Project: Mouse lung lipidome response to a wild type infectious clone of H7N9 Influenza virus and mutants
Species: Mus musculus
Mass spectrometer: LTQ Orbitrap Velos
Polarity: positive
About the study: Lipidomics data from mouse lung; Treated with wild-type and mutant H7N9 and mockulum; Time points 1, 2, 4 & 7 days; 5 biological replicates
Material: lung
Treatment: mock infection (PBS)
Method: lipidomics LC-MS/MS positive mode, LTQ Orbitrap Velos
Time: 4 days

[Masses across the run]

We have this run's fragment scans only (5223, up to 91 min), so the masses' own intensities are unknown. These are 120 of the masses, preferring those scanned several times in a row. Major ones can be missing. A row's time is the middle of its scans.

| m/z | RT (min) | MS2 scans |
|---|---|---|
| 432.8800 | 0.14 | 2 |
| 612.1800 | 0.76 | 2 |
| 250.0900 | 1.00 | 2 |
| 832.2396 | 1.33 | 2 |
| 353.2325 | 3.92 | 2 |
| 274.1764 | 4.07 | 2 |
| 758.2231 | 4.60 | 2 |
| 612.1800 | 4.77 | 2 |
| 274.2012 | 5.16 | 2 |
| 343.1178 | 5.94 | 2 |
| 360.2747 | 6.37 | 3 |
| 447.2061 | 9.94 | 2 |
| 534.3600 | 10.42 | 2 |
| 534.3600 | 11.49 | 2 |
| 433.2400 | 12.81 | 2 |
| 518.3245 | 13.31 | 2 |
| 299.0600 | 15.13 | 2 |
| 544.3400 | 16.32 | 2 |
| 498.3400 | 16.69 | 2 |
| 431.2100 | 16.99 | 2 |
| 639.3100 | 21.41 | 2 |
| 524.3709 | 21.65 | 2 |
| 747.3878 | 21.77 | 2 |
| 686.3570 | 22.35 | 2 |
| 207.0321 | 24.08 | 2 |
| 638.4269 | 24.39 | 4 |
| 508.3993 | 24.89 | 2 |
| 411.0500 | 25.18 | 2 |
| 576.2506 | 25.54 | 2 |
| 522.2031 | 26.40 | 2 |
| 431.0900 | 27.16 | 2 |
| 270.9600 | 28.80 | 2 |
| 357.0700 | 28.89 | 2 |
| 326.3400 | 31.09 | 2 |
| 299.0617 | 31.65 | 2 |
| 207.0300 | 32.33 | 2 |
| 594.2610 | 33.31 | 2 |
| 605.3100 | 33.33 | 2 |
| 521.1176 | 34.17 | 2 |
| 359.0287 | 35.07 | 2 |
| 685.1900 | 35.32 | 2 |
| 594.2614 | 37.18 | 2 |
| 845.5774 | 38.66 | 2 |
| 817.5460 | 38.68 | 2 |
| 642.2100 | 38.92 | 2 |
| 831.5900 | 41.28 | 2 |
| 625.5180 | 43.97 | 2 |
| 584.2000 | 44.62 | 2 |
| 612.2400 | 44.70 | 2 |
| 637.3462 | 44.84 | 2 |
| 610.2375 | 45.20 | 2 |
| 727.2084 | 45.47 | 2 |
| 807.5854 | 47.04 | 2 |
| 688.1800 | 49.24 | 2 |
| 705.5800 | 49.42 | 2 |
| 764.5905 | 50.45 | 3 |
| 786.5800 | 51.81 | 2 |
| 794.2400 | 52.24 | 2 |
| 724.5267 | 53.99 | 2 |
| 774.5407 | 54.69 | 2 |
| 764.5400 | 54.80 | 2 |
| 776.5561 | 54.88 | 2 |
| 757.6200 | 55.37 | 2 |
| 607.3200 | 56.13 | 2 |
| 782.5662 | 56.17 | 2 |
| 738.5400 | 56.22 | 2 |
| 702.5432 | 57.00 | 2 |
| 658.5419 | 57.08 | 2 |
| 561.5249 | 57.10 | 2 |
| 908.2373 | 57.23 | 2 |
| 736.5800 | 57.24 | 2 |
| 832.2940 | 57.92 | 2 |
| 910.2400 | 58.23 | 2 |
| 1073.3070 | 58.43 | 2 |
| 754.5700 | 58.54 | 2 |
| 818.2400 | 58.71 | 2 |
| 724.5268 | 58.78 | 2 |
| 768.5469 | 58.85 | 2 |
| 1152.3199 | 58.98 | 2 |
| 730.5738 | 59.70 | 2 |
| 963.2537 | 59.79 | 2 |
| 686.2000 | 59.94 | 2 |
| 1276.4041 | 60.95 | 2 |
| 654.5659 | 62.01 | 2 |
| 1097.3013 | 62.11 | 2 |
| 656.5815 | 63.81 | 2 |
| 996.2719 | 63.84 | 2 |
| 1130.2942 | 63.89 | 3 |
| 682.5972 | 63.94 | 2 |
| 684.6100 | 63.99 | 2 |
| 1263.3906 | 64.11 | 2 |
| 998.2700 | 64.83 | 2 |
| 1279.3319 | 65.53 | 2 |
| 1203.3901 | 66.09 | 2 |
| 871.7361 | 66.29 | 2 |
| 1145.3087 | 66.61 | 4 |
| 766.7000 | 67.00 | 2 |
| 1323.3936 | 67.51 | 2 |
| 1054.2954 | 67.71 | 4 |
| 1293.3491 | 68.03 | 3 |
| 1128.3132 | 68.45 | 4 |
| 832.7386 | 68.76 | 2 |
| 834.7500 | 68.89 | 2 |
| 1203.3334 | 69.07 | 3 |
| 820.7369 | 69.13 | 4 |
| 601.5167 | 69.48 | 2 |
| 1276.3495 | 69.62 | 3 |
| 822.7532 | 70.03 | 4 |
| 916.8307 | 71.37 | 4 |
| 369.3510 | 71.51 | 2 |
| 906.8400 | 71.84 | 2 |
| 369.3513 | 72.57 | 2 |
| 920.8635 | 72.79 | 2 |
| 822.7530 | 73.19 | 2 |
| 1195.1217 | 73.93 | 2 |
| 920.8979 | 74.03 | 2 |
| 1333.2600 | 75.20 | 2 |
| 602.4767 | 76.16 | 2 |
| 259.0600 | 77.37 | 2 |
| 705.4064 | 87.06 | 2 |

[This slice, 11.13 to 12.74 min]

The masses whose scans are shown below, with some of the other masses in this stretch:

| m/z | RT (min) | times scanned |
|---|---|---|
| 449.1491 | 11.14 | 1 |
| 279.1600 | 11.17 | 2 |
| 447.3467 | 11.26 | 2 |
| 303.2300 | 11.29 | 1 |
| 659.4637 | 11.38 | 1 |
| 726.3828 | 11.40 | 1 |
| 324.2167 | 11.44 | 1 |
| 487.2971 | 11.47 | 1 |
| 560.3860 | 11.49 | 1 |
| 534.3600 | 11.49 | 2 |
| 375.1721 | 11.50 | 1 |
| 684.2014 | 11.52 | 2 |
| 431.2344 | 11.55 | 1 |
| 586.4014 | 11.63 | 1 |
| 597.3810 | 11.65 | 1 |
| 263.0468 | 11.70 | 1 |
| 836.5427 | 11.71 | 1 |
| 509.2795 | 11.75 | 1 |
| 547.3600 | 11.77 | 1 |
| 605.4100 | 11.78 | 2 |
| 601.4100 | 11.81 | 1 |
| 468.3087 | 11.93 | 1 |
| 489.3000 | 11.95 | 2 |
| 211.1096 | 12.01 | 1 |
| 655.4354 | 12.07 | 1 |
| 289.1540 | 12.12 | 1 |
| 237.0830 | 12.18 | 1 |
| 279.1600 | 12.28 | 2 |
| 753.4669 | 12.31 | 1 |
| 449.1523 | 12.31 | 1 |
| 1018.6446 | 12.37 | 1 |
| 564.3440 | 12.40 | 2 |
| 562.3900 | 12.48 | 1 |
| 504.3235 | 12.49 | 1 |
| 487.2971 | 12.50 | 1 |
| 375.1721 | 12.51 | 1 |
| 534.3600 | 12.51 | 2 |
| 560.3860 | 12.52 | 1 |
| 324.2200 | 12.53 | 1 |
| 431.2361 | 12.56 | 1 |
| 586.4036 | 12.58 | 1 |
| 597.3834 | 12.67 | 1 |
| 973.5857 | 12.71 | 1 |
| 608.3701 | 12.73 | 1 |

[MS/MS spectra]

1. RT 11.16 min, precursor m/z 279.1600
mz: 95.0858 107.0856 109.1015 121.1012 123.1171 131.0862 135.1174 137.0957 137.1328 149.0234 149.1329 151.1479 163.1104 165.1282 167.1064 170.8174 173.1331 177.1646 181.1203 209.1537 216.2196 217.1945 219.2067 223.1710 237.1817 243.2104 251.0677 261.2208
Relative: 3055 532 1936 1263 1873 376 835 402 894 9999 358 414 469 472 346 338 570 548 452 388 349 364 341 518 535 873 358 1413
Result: Likely formula C16H22O4 ([M+H]+, ion C16H23O4+). A better scan would help confirm this.
Peak assignments:
  95.0858 C7H11+
  107.0856 C8H11+
  109.1015 C8H13+
  121.1012 C9H13+
  123.1171 C9H15+
  135.1174 C10H15+
  137.0957 C9H13O+
  137.1328 C10H17+
  149.0234 C8H5O3+
  151.1479 C11H19+
  165.1282 C11H17O+
  173.1331 C13H17+
  177.1646 C13H21+

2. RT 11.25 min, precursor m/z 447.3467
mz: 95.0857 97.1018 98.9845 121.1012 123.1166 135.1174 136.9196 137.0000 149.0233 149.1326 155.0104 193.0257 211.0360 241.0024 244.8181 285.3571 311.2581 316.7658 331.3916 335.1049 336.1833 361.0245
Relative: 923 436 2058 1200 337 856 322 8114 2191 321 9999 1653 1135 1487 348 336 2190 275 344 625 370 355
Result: Best ion formula, uncertain: C28H47O4+. A better scan would help confirm this. Much of the strong signal is not assigned to this ion.

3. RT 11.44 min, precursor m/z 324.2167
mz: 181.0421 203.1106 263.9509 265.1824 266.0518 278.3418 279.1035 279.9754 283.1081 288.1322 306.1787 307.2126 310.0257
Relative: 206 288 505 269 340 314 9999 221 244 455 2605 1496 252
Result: Best ion formula, uncertain: C18H30NO4+. Much of the strong signal is not assigned to this ion.

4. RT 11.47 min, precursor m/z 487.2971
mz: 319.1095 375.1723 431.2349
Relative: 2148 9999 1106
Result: Likely formula C29H43O4P ([M+H]+, ion C29H44O4P+).
Possible structures for C29H43O4P [M+H]+ (probability):
  CC(C)(C)c1cc2c(c(C(C)(C)C)c1)OP(=O)(O)Oc1c(cc(C(C)(C)C)cc1C(C)(C)C)C2 (45%)
  CC(C)(C)c1ccc2c(C(C)(C)C)c1Cc1c(C(C)(C)C)ccc(c1C(C)(C)C)OP(=O)(O)O2 (4%)
  COP1(=O)Oc2c(cc(C(C)(C)C)cc2C(C)(C)C)-c2cc(C(C)(C)C)cc(C(C)(C)C)c2O1 (4%)
  CC(C)(C)c1cc2c(c(C(C)(C)C)c1)Cc1c(cc(C(C)(C)C)cc1C(C)(C)C)OP(=O)(O)O2 (4%)
  something else (43%)
Peak assignments:
  319.1095 C17H20O4P+
  375.1723 C21H28O4P+
  431.2349 C25H36O4P+ loss of C4H8

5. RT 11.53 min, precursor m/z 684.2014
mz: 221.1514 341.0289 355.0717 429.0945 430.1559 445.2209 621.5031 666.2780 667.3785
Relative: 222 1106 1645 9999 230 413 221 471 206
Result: Likely siloxane background ion. A better scan would help confirm this.

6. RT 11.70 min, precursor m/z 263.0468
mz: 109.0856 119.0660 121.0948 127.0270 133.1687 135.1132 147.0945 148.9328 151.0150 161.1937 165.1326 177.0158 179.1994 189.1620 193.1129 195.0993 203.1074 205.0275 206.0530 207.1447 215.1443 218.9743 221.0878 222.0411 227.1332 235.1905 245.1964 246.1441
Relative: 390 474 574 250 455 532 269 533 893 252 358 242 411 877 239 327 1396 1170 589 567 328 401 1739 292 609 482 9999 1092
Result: Best ion formula, uncertain: C13H12O4P+. A better scan would help confirm this. Much of the strong signal is not assigned to this ion.

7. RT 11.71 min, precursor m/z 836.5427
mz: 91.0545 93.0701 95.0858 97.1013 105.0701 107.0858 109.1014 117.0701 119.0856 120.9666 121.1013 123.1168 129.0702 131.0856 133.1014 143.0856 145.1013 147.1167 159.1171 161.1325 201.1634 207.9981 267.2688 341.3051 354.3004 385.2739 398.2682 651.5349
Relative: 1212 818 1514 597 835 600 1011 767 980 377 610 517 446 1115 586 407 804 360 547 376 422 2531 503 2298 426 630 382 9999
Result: phosphatidylserine; PS 40:6; C46H78NO10P; [M+H]+.
Peak assignments:
  91.0545 C7H7+
  93.0701 C7H9+
  95.0858 C7H11+
  97.1013 C7H13+
  105.0701 C8H9+
  107.0858 C8H11+
  109.1014 C8H13+
  117.0701 C9H9+
  119.0856 C9H11+
  121.1013 C9H13+
  123.1168 C9H15+
  129.0702 C10H9+
  131.0856 C10H11+
  133.1014 C10H13+
  143.0856 C11H11+
  145.1013 C11H13+
  159.1171 C12H15+
  201.1634 C15H21+
  267.2688 C18H35O+
  341.3051 C21H41O3+
  354.3004 C21H40NO3+
  385.2739 C25H37O3+

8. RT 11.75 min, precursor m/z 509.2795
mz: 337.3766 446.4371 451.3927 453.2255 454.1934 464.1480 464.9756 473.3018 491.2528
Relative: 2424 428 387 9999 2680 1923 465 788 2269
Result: Best ion formula, uncertain: C29H43NaO4P+. This ion alone may not settle the call.

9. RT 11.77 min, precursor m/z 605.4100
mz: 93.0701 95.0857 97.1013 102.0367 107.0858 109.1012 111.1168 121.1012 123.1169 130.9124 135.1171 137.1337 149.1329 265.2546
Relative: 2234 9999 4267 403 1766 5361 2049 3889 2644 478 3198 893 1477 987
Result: Formula candidates: C41H53N2O2+ 0.18. Small ions: 149.1329 C11H17+, 135.1171 C10H15+, 123.1169 C9H15+, 121.1012 C9H13+, 111.1168 C8H15+, 109.1012 C8H13+, 107.0858 C8H11+, 97.1013 C7H13+, 95.0857 C7H11+, 93.0701 C7H9+.

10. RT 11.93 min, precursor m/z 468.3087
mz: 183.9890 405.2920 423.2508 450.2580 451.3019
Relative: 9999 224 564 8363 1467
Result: Best ion formula, uncertain: C22H47NO7P+. A better scan would help confirm this.

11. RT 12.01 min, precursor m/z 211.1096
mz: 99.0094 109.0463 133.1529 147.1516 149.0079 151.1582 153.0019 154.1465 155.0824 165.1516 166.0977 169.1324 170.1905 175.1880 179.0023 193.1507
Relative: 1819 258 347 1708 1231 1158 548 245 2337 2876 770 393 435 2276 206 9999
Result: Best ion formula, uncertain: C8H20O4P+. A better scan would help confirm this. Much of the strong signal is not assigned to this ion.

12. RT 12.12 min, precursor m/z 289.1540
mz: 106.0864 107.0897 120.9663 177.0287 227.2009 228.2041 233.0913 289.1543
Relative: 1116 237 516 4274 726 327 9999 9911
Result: Likely formula C12H27O4P ([M+Na]+, ion C12H27NaO4P+). Likely class: Organic phosphoric acids and derivatives.
Possible structures for C12H27O4P [M+Na]+ (probability):
  Triisobutyl phosphate, CC(C)COP(=O)(OCC(C)C)OCC(C)C (26%)
  Tributyl phosphate, CCCCOP(=O)(OCCCC)OCCCC (25%)
  something else (49%)
Peak assignments:
  177.0287 C4H11NaO4P+
  233.0913 C8H19NaO4P+ loss of C4H8
  289.1543 C12H27NaO4P+ precursor

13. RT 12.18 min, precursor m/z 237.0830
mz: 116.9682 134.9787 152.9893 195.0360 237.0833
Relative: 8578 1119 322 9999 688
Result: Likely inorganic or metal-containing ion.

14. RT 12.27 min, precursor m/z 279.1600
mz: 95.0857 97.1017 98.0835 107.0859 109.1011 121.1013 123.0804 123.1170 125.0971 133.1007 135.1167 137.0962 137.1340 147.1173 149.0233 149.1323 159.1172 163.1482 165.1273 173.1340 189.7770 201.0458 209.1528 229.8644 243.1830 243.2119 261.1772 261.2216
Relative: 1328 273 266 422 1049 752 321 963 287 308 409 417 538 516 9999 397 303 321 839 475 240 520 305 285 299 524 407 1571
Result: Likely formula C16H22O4 ([M+H]+, ion C16H23O4+).
Peak assignments:
  95.0857 C7H11+
  107.0859 C8H11+
  109.1011 C8H13+
  121.1013 C9H13+
  123.1170 C9H15+
  135.1167 C10H15+
  137.0962 C9H13O+
  147.1173 C11H15+
  149.0233 C8H5O3+
  165.1273 C11H17O+

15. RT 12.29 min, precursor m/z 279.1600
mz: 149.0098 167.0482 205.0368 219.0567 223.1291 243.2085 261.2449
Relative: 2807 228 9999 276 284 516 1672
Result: The ion is C16H23O4+. A better scan would help confirm this. Much of the strong signal is not assigned to this ion.

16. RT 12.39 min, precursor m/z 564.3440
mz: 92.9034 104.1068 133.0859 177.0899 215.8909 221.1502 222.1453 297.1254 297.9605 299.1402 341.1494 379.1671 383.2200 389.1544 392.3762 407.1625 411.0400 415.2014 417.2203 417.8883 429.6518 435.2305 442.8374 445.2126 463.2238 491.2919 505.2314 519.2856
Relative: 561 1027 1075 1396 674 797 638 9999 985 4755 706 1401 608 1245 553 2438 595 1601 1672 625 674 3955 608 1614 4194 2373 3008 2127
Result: Mass differences fit C2H7N to 519.2856. Small ions: 133.0859 C6H13O3+, 104.1068 C5H14NO+.

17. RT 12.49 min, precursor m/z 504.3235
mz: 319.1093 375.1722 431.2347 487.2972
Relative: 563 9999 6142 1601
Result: Best ion formula, uncertain: C29H47NO4P+.
Possible structures for C29H43O4P [M+NH4]+ (probability):
  CC(C)(C)c1cc2c(c(C(C)(C)C)c1)OP(=O)(O)Oc1c(cc(C(C)(C)C)cc1C(C)(C)C)C2 (39%)
  something else (61%)
Peak assignments:
  319.1093 C17H20O4P+
  375.1722 C21H28O4P+
  431.2347 C25H36O4P+ loss of C4H11N
  487.2972 C29H44O4P+ loss of NH3

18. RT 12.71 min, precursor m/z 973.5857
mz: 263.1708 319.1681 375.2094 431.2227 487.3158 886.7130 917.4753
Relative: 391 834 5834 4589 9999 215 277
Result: Best ion formula, uncertain: C58H87O8P2+. This ion alone may not settle the call.
Peak assignments:
  431.2227 C28H31O4+

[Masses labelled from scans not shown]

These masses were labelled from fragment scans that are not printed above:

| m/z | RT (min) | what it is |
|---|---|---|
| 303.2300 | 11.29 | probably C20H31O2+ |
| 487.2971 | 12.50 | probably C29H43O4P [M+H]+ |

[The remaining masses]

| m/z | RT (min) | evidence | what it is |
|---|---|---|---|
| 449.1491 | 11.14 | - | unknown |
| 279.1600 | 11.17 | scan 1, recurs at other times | probably C16H22O4 [M+H]+ (perhaps background, or a peak's tail) |
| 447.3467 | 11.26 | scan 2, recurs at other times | tentatively C28H47O4+ (the spectrum may be mixed) (perhaps background, or a peak's tail) |
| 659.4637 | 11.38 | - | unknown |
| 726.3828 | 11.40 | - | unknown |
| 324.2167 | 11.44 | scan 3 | tentatively C18H30NO4+ (the spectrum may be mixed) |
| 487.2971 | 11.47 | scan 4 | probably C29H43O4P [M+H]+ |
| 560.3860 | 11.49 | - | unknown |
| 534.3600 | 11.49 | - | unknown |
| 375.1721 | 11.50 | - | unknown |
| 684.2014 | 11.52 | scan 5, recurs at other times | probably a siloxane background ion (perhaps background, or a peak's tail) |
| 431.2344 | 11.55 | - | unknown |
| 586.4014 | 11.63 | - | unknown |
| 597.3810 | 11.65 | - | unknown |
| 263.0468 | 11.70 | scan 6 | tentatively C13H12O4P+ (the spectrum may be mixed) |
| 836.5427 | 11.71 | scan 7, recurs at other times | PS 40:6, C46H78NO10P [M+H]+ (perhaps background, or a peak's tail) |
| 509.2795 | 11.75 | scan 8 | tentatively C29H43NaO4P+ |
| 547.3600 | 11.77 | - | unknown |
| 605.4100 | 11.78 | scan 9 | unknown |
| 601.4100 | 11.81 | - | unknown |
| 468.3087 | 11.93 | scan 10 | tentatively C22H47NO7P+ |
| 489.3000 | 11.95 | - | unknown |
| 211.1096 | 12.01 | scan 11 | tentatively C8H20O4P+ (the spectrum may be mixed) |
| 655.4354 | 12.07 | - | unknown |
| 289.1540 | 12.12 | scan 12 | probably C12H27O4P [M+Na]+ |
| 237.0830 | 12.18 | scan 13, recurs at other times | probably an inorganic or metal-containing ion (perhaps background, or a peak's tail) |
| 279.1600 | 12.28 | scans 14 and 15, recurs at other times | probably C16H22O4 [M+H]+ (perhaps background, or a peak's tail) |
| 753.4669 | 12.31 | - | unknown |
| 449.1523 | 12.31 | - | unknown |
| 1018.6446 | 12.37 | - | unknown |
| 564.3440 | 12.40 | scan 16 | unknown |
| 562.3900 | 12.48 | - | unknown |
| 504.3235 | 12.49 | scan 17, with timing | probably [M+NH4]+ of the molecule that gives 487.2971 (C29H43O4P) |
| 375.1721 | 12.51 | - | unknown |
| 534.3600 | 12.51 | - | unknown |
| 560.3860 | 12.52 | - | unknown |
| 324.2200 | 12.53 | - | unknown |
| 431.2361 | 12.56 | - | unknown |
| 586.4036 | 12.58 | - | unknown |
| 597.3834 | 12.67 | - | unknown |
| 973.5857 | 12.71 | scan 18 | tentatively C58H87O8P2+ |
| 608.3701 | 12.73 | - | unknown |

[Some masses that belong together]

- At 12.50 min, 2 masses probably come from one molecule, C29H43O4P: 487.2971 [M+H]+ and 504.3235 [M+NH4]+.